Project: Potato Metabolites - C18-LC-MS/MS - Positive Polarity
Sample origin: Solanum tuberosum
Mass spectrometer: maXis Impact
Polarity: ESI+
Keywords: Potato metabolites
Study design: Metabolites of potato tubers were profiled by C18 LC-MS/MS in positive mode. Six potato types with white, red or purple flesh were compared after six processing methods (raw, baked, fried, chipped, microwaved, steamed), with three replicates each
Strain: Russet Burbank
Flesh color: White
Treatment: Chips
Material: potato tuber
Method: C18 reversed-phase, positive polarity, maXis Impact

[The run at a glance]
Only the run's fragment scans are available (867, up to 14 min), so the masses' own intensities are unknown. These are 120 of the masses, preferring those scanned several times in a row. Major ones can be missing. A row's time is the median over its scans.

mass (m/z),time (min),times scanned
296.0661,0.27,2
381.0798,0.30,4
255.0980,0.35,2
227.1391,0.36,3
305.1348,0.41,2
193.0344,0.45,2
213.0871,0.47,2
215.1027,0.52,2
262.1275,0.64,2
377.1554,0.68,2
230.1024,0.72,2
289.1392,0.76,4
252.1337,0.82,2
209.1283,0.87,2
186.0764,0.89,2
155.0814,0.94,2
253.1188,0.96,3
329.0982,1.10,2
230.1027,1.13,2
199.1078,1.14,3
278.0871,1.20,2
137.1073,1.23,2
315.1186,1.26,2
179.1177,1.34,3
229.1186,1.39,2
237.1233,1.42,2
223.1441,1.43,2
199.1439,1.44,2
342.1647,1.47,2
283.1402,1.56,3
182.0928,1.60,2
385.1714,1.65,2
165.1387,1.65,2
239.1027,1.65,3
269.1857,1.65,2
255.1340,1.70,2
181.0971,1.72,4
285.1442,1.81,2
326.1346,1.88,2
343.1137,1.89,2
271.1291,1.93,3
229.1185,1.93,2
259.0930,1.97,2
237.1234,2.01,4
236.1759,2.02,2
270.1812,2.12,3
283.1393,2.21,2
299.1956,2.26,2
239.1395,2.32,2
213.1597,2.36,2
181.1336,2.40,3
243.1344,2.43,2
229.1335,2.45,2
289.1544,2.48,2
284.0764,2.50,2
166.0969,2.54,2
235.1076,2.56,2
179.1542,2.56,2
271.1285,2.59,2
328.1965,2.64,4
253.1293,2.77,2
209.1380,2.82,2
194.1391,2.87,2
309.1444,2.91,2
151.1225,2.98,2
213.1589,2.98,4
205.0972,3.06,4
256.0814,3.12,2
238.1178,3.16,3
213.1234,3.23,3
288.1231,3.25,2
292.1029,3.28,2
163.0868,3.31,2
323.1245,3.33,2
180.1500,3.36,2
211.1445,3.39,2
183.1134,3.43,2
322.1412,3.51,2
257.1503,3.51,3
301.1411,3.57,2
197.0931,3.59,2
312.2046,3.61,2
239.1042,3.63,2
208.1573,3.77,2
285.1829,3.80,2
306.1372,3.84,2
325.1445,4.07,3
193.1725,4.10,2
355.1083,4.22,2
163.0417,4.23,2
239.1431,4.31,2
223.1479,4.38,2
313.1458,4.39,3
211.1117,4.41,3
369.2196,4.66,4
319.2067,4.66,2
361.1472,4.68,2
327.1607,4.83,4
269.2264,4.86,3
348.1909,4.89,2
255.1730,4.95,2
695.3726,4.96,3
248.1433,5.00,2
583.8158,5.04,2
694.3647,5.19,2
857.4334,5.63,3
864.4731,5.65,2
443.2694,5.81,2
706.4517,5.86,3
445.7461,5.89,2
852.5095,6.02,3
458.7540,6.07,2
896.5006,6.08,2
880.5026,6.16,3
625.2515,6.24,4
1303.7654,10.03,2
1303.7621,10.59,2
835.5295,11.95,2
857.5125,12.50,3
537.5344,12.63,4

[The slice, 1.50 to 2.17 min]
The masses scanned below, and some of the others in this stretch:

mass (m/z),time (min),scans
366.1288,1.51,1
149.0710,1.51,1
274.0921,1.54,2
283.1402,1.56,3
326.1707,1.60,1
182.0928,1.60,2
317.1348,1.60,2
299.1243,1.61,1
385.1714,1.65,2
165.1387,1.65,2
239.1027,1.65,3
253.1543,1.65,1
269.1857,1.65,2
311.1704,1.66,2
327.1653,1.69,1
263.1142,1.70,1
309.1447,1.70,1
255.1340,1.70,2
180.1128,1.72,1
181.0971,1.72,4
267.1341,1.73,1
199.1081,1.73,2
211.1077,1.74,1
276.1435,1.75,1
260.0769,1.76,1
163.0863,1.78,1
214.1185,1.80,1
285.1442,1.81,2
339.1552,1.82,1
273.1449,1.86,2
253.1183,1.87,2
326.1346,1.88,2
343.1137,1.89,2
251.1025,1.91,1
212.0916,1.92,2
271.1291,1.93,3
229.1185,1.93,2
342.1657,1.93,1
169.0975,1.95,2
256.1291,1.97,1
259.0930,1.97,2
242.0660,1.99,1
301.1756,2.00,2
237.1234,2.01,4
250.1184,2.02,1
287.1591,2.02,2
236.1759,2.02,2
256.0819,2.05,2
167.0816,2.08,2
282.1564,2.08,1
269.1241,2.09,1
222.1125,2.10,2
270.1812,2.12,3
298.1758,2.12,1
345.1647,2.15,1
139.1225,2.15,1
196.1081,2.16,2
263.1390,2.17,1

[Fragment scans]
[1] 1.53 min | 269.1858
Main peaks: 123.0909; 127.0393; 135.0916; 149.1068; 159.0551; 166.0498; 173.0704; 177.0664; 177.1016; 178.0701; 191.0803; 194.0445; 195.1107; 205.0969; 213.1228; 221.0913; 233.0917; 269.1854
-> Mass differences fit C4H8 to 213.1228. Low-mass fragments fit 149.1068 C9H13N2+. Formula: undetermined. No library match.

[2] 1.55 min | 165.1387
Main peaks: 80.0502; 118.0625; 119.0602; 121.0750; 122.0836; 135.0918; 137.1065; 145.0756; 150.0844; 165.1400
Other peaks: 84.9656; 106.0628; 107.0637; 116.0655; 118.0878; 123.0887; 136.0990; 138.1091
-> Ion C10H17N2+, likely [M+H]+ of C10H16N2; structure open.
Fragment ions: m/z 80.0502 C5H6N+; m/z 121.0750 C7H9N2+; m/z 122.0836 C7H10N2+•; m/z 137.1065 C8H13N2+; m/z 165.1400 C10H17N2+ (precursor)

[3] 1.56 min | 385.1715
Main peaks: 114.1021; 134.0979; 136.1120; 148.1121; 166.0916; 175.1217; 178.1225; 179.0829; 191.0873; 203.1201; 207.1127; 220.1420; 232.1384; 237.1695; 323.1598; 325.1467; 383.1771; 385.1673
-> Low-mass fragments fit 148.1121 C10H14N+, 136.1120 C9H14N+. Formula: undetermined. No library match.

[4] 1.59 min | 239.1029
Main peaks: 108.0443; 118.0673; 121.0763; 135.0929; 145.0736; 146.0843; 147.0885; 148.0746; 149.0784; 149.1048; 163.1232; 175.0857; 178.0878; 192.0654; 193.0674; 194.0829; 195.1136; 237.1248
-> Ion C11H15N2O4+, likely [M+H]+ of C11H14N2O4; structure open.
Fragment ions: m/z 108.0443 C6H6NO+; m/z 121.0763 C7H9N2+; m/z 146.0843 C9H10N2+•; m/z 148.0746 C9H10NO+; m/z 175.0857 C10H11N2O+; m/z 192.0654 C10H10NO3+; m/z 195.1136 C10H15N2O2+

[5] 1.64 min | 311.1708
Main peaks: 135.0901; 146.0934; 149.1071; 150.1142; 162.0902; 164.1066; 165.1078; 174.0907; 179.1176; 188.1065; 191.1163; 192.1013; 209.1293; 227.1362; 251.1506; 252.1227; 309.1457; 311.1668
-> Mass differences fit C2H4O2 to 251.1506. Low-mass fragments fit 149.1071 C9H13N2+. Tentative formulas, best first: C14H23N4O4+, score 0.14. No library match.

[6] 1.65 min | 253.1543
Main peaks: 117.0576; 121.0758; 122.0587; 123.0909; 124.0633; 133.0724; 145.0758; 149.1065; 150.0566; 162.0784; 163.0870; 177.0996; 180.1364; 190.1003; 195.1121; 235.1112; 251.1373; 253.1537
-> Ion formula probably C13H21N2O3+. A better scan would help confirm this.
Fragment ions: m/z 117.0576 C8H7N+•; m/z 121.0758 C7H9N2+; m/z 122.0587 C7H8NO+; m/z 123.0909 C7H11N2+; m/z 124.0633 C6H8N2O+•; m/z 149.1065 C9H13N2+; m/z 162.0784 C9H10N2O+•; m/z 163.0870 C9H11N2O+; m/z 195.1121 C10H15N2O2+; m/z 253.1537 C13H21N2O3+ (precursor)
Candidates for C13H20N2O3 [M+H]+, with the chance of each: N-(4-aminobutyl)-3-(3,4-dihydroxyphenyl)propanimidic acid, NCCCCNC(=O)CCc1ccc(O)c(O)c1 (0.12); other (0.88)

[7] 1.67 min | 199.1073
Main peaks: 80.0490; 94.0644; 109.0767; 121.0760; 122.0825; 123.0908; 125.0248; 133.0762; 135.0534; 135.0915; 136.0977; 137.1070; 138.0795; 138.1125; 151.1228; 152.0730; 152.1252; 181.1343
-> Ion C9H15N2O3+, likely [M+H]+ of C9H14N2O3; structure open.
Fragment ions: m/z 80.0490 C5H6N+; m/z 94.0644 C6H8N+; m/z 109.0767 C6H9N2+; m/z 121.0760 C7H9N2+; m/z 122.0825 C7H10N2+•; m/z 123.0908 C7H11N2+; m/z 133.0762 C8H9N2+; m/z 137.1070 C8H13N2+; m/z 138.0795 C7H10N2O+•

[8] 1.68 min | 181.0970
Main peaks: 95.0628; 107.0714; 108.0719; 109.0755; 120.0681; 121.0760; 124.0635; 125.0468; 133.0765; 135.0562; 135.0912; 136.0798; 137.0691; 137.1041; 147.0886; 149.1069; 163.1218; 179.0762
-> Comes out with scan 7, and together they fit one molecule, C9H14N2O3, as [M+H]+ there and [M+H-H2O]+ here. That would make the ion C9H13N2O2+.

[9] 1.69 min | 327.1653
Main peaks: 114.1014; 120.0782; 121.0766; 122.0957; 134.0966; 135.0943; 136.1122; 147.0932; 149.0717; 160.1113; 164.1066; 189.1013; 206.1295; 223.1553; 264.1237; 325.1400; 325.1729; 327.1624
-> Low-mass fragments fit 136.1122 C9H14N+, 134.0966 C9H12N+, 114.1014 C5H12N3+. Formula: undetermined. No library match.

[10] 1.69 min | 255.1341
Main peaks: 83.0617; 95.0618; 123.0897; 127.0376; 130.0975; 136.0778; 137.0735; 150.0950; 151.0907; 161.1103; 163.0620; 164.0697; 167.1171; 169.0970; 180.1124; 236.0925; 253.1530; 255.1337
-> Ion formula probably C12H19N2O4+. A better scan would help confirm this.

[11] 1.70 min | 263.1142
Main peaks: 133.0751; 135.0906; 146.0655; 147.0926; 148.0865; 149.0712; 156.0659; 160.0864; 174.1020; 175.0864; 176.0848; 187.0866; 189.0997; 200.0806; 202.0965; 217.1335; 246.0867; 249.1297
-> Ion formula probably C12H15N4O3+.
Fragment ions: m/z 133.0751 C8H9N2+; m/z 148.0865 C8H10N3+; m/z 149.0712 C8H9N2O+; m/z 156.0659 C7H10NO3+; m/z 160.0864 C9H10N3+; m/z 174.1020 C10H12N3+; m/z 175.0864 C10H11N2O+; m/z 187.0866 C11H11N2O+; m/z 200.0806 C11H10N3O+; m/z 202.0965 C11H12N3O+; m/z 246.0867 C12H12N3O3+
Candidates for C12H14N4O3 [M+H]+, with the chance of each: NC(Cc1c[nH]c2ncccc12)C(=O)NCC(=O)O (in silico) (0.10); NC(Cc1[nH]nc2ccccc12)C(=O)NCC(=O)O (in silico) (0.03); other (0.87)

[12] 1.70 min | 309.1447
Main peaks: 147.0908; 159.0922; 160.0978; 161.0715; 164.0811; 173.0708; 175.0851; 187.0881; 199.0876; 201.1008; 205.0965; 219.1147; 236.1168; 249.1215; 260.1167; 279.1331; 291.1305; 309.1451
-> Ion C15H21N2O5+, likely [M+H]+ of C15H20N2O5; structure open.
Fragment ions: m/z 159.0922 C10H11N2+; m/z 160.0978 C7H14NO3+; m/z 161.0715 C9H9N2O+; m/z 173.0708 C10H9N2O+; m/z 175.0851 C10H11N2O+; m/z 199.0876 C12H11N2O+; m/z 201.1008 C12H13N2O+; m/z 205.0965 C11H13N2O2+; m/z 236.1168 C12H16N2O3+•; m/z 249.1215 C13H17N2O3+; m/z 260.1167 C14H16N2O3+•; m/z 279.1331 C14H19N2O4+; m/z 309.1451 C15H21N2O5+ (precursor)

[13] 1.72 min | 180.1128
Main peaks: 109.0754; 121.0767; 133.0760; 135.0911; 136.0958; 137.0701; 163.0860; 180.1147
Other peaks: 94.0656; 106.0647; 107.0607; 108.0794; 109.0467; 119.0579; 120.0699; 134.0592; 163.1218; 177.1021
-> Ion formula C9H14N3O+; adduct and structure open. Another ion of the same compound would help confirm this.
Fragment ions: m/z 94.0656 C6H8N+; m/z 106.0647 C7H8N+; m/z 107.0607 C6H7N2+; m/z 109.0754 C6H9N2+; m/z 121.0767 C7H9N2+; m/z 133.0760 C8H9N2+; m/z 134.0592 C8H8NO+; m/z 137.0701 C7H9N2O+; m/z 163.0860 C9H11N2O+; m/z 180.1147 C9H14N3O+ (precursor)

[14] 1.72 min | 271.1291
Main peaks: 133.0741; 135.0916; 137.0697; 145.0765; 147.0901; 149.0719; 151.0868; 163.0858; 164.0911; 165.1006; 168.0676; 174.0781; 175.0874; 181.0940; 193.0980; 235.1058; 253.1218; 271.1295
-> Ion C12H19N2O5+, likely [M+H]+ of C12H18N2O5; structure open.
Fragment ions: m/z 137.0697 C7H9N2O+; m/z 145.0765 C9H9N2+; m/z 149.0719 C8H9N2O+; m/z 151.0868 C8H11N2O+; m/z 163.0858 C9H11N2O+; m/z 168.0676 C11H8N2+•; m/z 174.0781 C10H10N2O+•; m/z 175.0874 C10H11N2O+; m/z 193.0980 C10H13N2O2+; m/z 235.1058 C12H15N2O3+; m/z 271.1295 C12H19N2O5+ (precursor)

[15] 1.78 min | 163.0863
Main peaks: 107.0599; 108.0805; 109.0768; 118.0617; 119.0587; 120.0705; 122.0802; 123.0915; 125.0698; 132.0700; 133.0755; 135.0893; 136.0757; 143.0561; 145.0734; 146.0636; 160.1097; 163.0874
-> Elutes with scan 7, and together they fit one molecule, C9H14N2O3, as [M+H]+ there and [M+H-2H2O]+ here. So this ion is probably C9H11N2O+.
Fragment ions: m/z 107.0599 C6H7N2+; m/z 108.0805 C7H10N+; m/z 109.0768 C6H9N2+; m/z 125.0698 C6H9N2O+; m/z 133.0755 C8H9N2+; m/z 136.0757 C8H10NO+; m/z 163.0874 C9H11N2O+ (precursor)

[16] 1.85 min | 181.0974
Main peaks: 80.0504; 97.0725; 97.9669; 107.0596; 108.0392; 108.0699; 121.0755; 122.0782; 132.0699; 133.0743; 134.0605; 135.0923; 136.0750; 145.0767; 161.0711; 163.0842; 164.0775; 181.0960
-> Appears at about the same time as scan 7, and together they fit one molecule, C9H14N2O3, as [M+H]+ there and [M+H-H2O]+ here. That would make the ion C9H13N2O2+.

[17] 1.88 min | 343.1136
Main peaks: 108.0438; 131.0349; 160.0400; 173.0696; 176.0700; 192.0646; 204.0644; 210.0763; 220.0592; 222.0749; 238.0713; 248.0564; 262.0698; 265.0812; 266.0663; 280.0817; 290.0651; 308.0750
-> Ion formula C14H19N2O8+; adduct and structure open.
Fragment ions: m/z 108.0438 C6H6NO+; m/z 131.0349 C5H7O4+; m/z 160.0400 C9H6NO2+; m/z 173.0696 C10H9N2O+; m/z 176.0700 C10H10NO2+; m/z 192.0646 C10H10NO3+; m/z 204.0644 C11H10NO3+; m/z 210.0763 C10H12NO4+; m/z 220.0592 C11H10NO4+; m/z 222.0749 C11H12NO4+; m/z 238.0713 C11H12NO5+; m/z 248.0564 C12H10NO5+; m/z 262.0698 C13H12NO5+; m/z 265.0812 C12H13N2O5+; m/z 266.0663 C12H12NO6+; m/z 280.0817 C13H14NO6+; m/z 290.0651 C14H12NO6+; m/z 308.0750 C14H14NO7+

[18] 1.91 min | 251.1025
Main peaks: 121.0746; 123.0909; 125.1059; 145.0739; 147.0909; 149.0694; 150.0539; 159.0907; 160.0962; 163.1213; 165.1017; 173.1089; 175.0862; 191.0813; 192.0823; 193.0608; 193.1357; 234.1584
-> Ion C12H15N2O4+, likely [M+H]+ of C12H14N2O4; structure open.
Fragment ions: m/z 123.0909 C7H11N2+; m/z 150.0539 C8H8NO2+; m/z 159.0907 C10H11N2+; m/z 165.1017 C9H13N2O+; m/z 175.0862 C10H11N2O+; m/z 191.0813 C10H11N2O2+; m/z 193.0608 C9H9N2O3+

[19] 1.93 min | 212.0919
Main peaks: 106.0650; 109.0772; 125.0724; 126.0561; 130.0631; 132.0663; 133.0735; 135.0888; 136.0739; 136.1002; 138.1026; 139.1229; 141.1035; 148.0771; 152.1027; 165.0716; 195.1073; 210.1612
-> Ion C10H14NO4+, likely [M+H]+ of C10H13NO4; structure open.

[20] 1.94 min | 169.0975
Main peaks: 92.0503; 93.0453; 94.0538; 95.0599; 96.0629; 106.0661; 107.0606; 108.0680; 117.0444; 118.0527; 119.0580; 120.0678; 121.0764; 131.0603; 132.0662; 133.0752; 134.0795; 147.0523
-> Ion C8H13N2O2+, likely [M+H]+ of C8H12N2O2; structure open. Class: Diazines.
Fragment ions: m/z 92.0503 C6H6N+; m/z 93.0453 C5H5N2+; m/z 95.0599 C5H7N2+; m/z 106.0661 C7H8N+; m/z 107.0606 C6H7N2+; m/z 108.0680 C6H8N2+•; m/z 117.0444 C7H5N2+; m/z 118.0527 C7H6N2+•; m/z 120.0678 C7H8N2+•; m/z 121.0764 C7H9N2+; m/z 133.0752 C8H9N2+

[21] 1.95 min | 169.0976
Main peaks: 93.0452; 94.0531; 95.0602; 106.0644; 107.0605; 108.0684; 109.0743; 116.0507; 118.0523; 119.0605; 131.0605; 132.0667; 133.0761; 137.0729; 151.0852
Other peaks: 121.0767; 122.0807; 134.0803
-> Ion C8H13N2O2+, likely [M+H]+ of C8H12N2O2; structure open. Class: Diazines.
Fragment ions: m/z 93.0452 C5H5N2+; m/z 94.0531 C5H6N2+•; m/z 95.0602 C5H7N2+; m/z 106.0644 C7H8N+; m/z 107.0605 C6H7N2+; m/z 108.0684 C6H8N2+•; m/z 118.0523 C7H6N2+•; m/z 119.0605 C7H7N2+; m/z 121.0767 C7H9N2+; m/z 133.0761 C8H9N2+

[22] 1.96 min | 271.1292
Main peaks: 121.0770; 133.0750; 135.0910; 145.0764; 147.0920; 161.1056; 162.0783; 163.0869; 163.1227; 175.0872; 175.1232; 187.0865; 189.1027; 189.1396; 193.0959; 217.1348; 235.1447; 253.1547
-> Ion C12H19N2O5+, likely [M+H]+ of C12H18N2O5; structure open.
Fragment ions: m/z 121.0770 C7H9N2+; m/z 133.0750 C8H9N2+; m/z 145.0764 C9H9N2+; m/z 162.0783 C9H10N2O+•; m/z 163.0869 C9H11N2O+; m/z 163.1227 C10H15N2+; m/z 175.0872 C10H11N2O+; m/z 175.1232 C11H15N2+; m/z 187.0865 C11H11N2O+; m/z 189.1027 C11H13N2O+; m/z 193.0959 C10H13N2O2+
Candidates for C12H18N2O5 [M+H]+, with the chance of each: OCC(O)C=Cc1cnc(CC(O)C(O)CO)cn1 (0.18); other (0.82)

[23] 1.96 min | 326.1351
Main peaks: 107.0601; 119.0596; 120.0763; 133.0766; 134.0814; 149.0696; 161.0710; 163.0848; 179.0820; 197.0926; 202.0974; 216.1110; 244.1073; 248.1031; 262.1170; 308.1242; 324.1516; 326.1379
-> Mass differences fit H2O to 308.1242, C5H7NO3 to 197.0926. Tentative formulas, best first: C14H20N3O6+, score 0.77. Top candidate: [M+H]+ of C14H19N3O6. Assuming C14H20N3O6+: peaks explained: 308.1242 C14H18N3O5+, 262.1170 C13H16N3O3+, 248.1031 C12H14N3O3+, 244.1073 C13H14N3O2+, 202.0974 C11H12N3O+, 197.0926 C9H13N2O3+, 179.0820 C9H11N2O2+, 161.0710 C9H9N2O+, 149.0696 C8H9N2O+, 133.0766 C8H9N2+, 120.0763 C3H10N3O2+, 119.0596 C7H7N2+, 107.0601 C6H7N2+. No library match.

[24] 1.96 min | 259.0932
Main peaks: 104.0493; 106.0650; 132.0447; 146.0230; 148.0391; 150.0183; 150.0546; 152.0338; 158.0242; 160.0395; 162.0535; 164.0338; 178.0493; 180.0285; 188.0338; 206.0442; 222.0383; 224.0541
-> Ion formula C10H15N2O6+; adduct and structure open.
Fragment ions: m/z 104.0493 C7H6N+; m/z 106.0650 C7H8N+; m/z 132.0447 C8H6NO+; m/z 148.0391 C8H6NO2+; m/z 150.0183 C7H4NO3+; m/z 150.0546 C8H8NO2+; m/z 152.0338 C7H6NO3+; m/z 160.0395 C9H6NO2+; m/z 164.0338 C8H6NO3+; m/z 178.0493 C9H8NO3+; m/z 180.0285 C8H6NO4+; m/z 188.0338 C10H6NO3+; m/z 206.0442 C10H8NO4+; m/z 224.0541 C10H10NO5+

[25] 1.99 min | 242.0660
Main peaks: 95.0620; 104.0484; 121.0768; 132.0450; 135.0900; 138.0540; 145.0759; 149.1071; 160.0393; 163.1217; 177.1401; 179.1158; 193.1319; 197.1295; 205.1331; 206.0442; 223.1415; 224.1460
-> Ion formula probably C10H12NO6+. Some main peaks are unassigned, so the spectrum may be mixed.

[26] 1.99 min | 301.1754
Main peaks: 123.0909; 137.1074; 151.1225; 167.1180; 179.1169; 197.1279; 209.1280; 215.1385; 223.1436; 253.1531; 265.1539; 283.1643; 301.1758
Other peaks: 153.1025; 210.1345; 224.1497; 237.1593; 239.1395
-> Formula only (level 4): C14H24N2O5, [M+H]+.
Fragment ions: m/z 123.0909 C7H11N2+; m/z 137.1074 C8H13N2+; m/z 151.1225 C9H15N2+; m/z 153.1025 C8H13N2O+; m/z 167.1180 C9H15N2O+; m/z 179.1169 C10H15N2O+; m/z 197.1279 C10H17N2O2+; m/z 209.1280 C11H17N2O2+; m/z 210.1345 C8H20NO5+; m/z 215.1385 C10H19N2O3+; m/z 223.1436 C12H19N2O2+; m/z 237.1593 C13H21N2O2+; m/z 239.1395 C12H19N2O3+; m/z 253.1531 C13H21N2O3+; m/z 265.1539 C14H21N2O3+; m/z 283.1643 C14H23N2O4+; m/z 301.1758 C14H25N2O5+ (precursor)

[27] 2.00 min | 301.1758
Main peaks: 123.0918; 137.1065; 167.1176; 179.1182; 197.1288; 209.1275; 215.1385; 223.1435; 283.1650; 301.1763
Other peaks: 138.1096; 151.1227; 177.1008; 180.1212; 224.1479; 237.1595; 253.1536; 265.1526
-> Best formula C14H24N2O5 as [M+H]+; not identified further.
Fragment ions: m/z 123.0918 C7H11N2+; m/z 137.1065 C8H13N2+; m/z 151.1227 C9H15N2+; m/z 167.1176 C9H15N2O+; m/z 179.1182 C10H15N2O+; m/z 197.1288 C10H17N2O2+; m/z 209.1275 C11H17N2O2+; m/z 215.1385 C10H19N2O3+; m/z 223.1435 C12H19N2O2+; m/z 237.1595 C13H21N2O2+; m/z 253.1536 C13H21N2O3+; m/z 265.1526 C14H21N2O3+; m/z 283.1650 C14H23N2O4+; m/z 301.1763 C14H25N2O5+ (precursor)

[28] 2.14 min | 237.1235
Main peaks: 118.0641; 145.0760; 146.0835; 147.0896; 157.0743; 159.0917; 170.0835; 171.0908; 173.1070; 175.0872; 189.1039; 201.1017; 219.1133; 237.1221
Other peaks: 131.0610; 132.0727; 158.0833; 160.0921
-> Ion formula C12H17N2O3+; adduct and structure open.
Fragment ions: m/z 118.0641 C8H8N+; m/z 131.0610 C8H7N2+; m/z 145.0760 C9H9N2+; m/z 146.0835 C9H10N2+•; m/z 159.0917 C10H11N2+; m/z 170.0835 C11H10N2+•; m/z 171.0908 C11H11N2+; m/z 173.1070 C11H13N2+; m/z 175.0872 C10H11N2O+; m/z 201.1017 C12H13N2O+; m/z 219.1133 C12H15N2O2+; m/z 237.1221 C12H17N2O3+ (precursor)

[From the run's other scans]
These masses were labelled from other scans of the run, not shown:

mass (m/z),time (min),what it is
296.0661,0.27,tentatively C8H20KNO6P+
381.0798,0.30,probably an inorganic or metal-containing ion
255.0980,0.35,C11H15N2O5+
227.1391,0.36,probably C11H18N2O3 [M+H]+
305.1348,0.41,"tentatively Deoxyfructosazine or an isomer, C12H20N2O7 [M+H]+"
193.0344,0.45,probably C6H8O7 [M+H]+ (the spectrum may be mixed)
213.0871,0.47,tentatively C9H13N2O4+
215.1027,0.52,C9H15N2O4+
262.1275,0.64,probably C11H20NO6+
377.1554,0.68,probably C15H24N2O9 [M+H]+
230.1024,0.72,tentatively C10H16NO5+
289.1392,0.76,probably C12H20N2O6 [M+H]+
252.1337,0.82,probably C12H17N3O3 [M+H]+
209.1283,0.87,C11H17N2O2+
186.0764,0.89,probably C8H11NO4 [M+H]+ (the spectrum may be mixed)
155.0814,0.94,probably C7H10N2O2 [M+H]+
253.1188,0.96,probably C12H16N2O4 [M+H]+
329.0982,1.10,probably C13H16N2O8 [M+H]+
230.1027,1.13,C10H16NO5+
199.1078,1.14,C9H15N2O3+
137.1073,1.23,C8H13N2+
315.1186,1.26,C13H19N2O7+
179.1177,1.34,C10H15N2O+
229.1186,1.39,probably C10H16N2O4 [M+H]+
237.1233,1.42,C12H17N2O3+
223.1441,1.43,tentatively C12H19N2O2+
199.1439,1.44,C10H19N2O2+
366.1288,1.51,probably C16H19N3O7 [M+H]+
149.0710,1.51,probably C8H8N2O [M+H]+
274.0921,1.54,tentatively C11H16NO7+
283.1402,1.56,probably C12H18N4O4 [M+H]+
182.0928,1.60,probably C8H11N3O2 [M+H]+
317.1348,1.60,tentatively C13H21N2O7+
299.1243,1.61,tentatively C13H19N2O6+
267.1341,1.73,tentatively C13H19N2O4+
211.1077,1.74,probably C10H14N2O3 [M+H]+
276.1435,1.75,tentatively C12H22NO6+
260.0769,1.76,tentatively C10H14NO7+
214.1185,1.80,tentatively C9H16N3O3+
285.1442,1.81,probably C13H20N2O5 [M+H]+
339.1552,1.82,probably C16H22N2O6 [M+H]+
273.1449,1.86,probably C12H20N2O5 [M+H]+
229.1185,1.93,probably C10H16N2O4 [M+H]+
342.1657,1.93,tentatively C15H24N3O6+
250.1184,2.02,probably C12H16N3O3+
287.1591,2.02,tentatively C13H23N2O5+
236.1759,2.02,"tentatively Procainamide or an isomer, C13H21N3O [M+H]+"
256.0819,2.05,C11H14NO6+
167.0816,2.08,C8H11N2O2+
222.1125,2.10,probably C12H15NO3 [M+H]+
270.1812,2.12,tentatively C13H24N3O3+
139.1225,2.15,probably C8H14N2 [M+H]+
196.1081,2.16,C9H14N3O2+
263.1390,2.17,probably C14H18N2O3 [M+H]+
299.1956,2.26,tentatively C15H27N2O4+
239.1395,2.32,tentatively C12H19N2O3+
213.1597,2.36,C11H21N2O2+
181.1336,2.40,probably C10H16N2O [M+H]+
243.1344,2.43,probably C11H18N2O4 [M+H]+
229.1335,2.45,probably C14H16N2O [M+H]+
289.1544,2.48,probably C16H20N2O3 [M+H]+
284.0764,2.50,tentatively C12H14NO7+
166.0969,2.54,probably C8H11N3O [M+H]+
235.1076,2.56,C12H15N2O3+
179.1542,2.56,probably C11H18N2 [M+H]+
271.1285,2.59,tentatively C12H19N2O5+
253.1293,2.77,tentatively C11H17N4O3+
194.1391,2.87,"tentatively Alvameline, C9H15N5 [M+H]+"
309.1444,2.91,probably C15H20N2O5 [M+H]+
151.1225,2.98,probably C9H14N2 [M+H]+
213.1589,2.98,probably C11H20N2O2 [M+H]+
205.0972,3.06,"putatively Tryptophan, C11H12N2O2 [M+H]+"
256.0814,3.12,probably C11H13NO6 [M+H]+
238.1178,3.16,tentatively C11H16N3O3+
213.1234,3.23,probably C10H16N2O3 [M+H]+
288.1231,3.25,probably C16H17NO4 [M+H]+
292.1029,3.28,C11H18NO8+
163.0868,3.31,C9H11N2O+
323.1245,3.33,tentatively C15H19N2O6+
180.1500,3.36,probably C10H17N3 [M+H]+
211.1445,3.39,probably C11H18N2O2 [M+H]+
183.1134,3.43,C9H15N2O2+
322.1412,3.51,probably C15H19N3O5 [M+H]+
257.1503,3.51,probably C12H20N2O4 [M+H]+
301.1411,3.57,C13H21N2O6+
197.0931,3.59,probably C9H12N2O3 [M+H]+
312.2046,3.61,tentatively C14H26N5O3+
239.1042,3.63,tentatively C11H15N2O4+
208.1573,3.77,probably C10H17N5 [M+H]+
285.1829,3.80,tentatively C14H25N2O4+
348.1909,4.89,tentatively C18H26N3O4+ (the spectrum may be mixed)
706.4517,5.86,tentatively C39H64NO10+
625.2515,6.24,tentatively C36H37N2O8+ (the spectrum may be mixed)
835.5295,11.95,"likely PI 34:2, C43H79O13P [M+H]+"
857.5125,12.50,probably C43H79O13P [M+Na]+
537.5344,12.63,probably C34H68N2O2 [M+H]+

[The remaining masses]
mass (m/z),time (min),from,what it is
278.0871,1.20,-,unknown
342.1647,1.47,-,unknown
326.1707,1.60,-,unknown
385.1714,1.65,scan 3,unknown
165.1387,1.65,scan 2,probably C10H16N2 [M+H]+
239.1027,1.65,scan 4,probably C11H14N2O4 [M+H]+
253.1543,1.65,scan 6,tentatively C13H21N2O3+
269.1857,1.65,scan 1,unknown
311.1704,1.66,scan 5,unknown
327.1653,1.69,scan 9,unknown
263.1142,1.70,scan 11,tentatively C12H15N4O3+
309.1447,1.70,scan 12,probably C15H20N2O5 [M+H]+
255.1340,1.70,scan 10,tentatively C12H19N2O4+
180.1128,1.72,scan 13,probably C9H14N3O+
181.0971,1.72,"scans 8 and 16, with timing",probably [M+H-H2O]+ of the molecule that gives 199.1081 (C9H14N2O3)
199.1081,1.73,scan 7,probably C9H14N2O3 [M+H]+
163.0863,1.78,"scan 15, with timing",probably [M+H-2H2O]+ of the molecule that gives 199.1081 (C9H14N2O3)
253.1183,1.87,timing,probably [M+H-H2O]+ of the molecule that gives 271.1291 (C12H18N2O5)
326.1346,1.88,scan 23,unknown
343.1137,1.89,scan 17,C14H19N2O8+
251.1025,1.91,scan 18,probably C12H14N2O4 [M+H]+
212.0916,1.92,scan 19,probably C10H13NO4 [M+H]+
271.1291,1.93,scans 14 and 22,probably C12H18N2O5 [M+H]+
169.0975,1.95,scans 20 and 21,probably C8H12N2O2 [M+H]+
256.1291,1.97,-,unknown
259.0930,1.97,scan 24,C10H15N2O6+
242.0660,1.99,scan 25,tentatively C10H12NO6+ (the spectrum may be mixed)
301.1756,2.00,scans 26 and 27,probably C14H24N2O5 [M+H]+
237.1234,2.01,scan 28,C12H17N2O3+
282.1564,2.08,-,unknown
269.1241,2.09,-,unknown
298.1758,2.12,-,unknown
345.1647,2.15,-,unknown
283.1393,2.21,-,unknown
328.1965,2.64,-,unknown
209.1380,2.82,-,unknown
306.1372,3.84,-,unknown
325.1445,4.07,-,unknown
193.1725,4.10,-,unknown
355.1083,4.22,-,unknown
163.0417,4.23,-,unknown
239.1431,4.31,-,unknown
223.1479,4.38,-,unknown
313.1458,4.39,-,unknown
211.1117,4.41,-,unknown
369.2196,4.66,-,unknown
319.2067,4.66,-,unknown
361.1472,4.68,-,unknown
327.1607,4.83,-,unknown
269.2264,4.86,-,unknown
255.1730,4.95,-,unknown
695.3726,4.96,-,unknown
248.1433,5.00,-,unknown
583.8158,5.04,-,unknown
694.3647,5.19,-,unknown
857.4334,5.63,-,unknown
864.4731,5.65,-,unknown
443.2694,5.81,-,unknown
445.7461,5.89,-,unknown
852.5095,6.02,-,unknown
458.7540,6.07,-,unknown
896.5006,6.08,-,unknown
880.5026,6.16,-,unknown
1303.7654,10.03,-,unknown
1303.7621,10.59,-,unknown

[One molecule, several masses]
- At 1.73 min, 3 masses probably come from one molecule, C9H14N2O3: 199.1081 [M+H]+, 181.0971 [M+H-H2O]+ and 163.0863 [M+H-2H2O]+.
- At 1.93 min, 2 masses probably come from one molecule, C12H18N2O5: 271.1291 [M+H]+ and 253.1183 [M+H-H2O]+.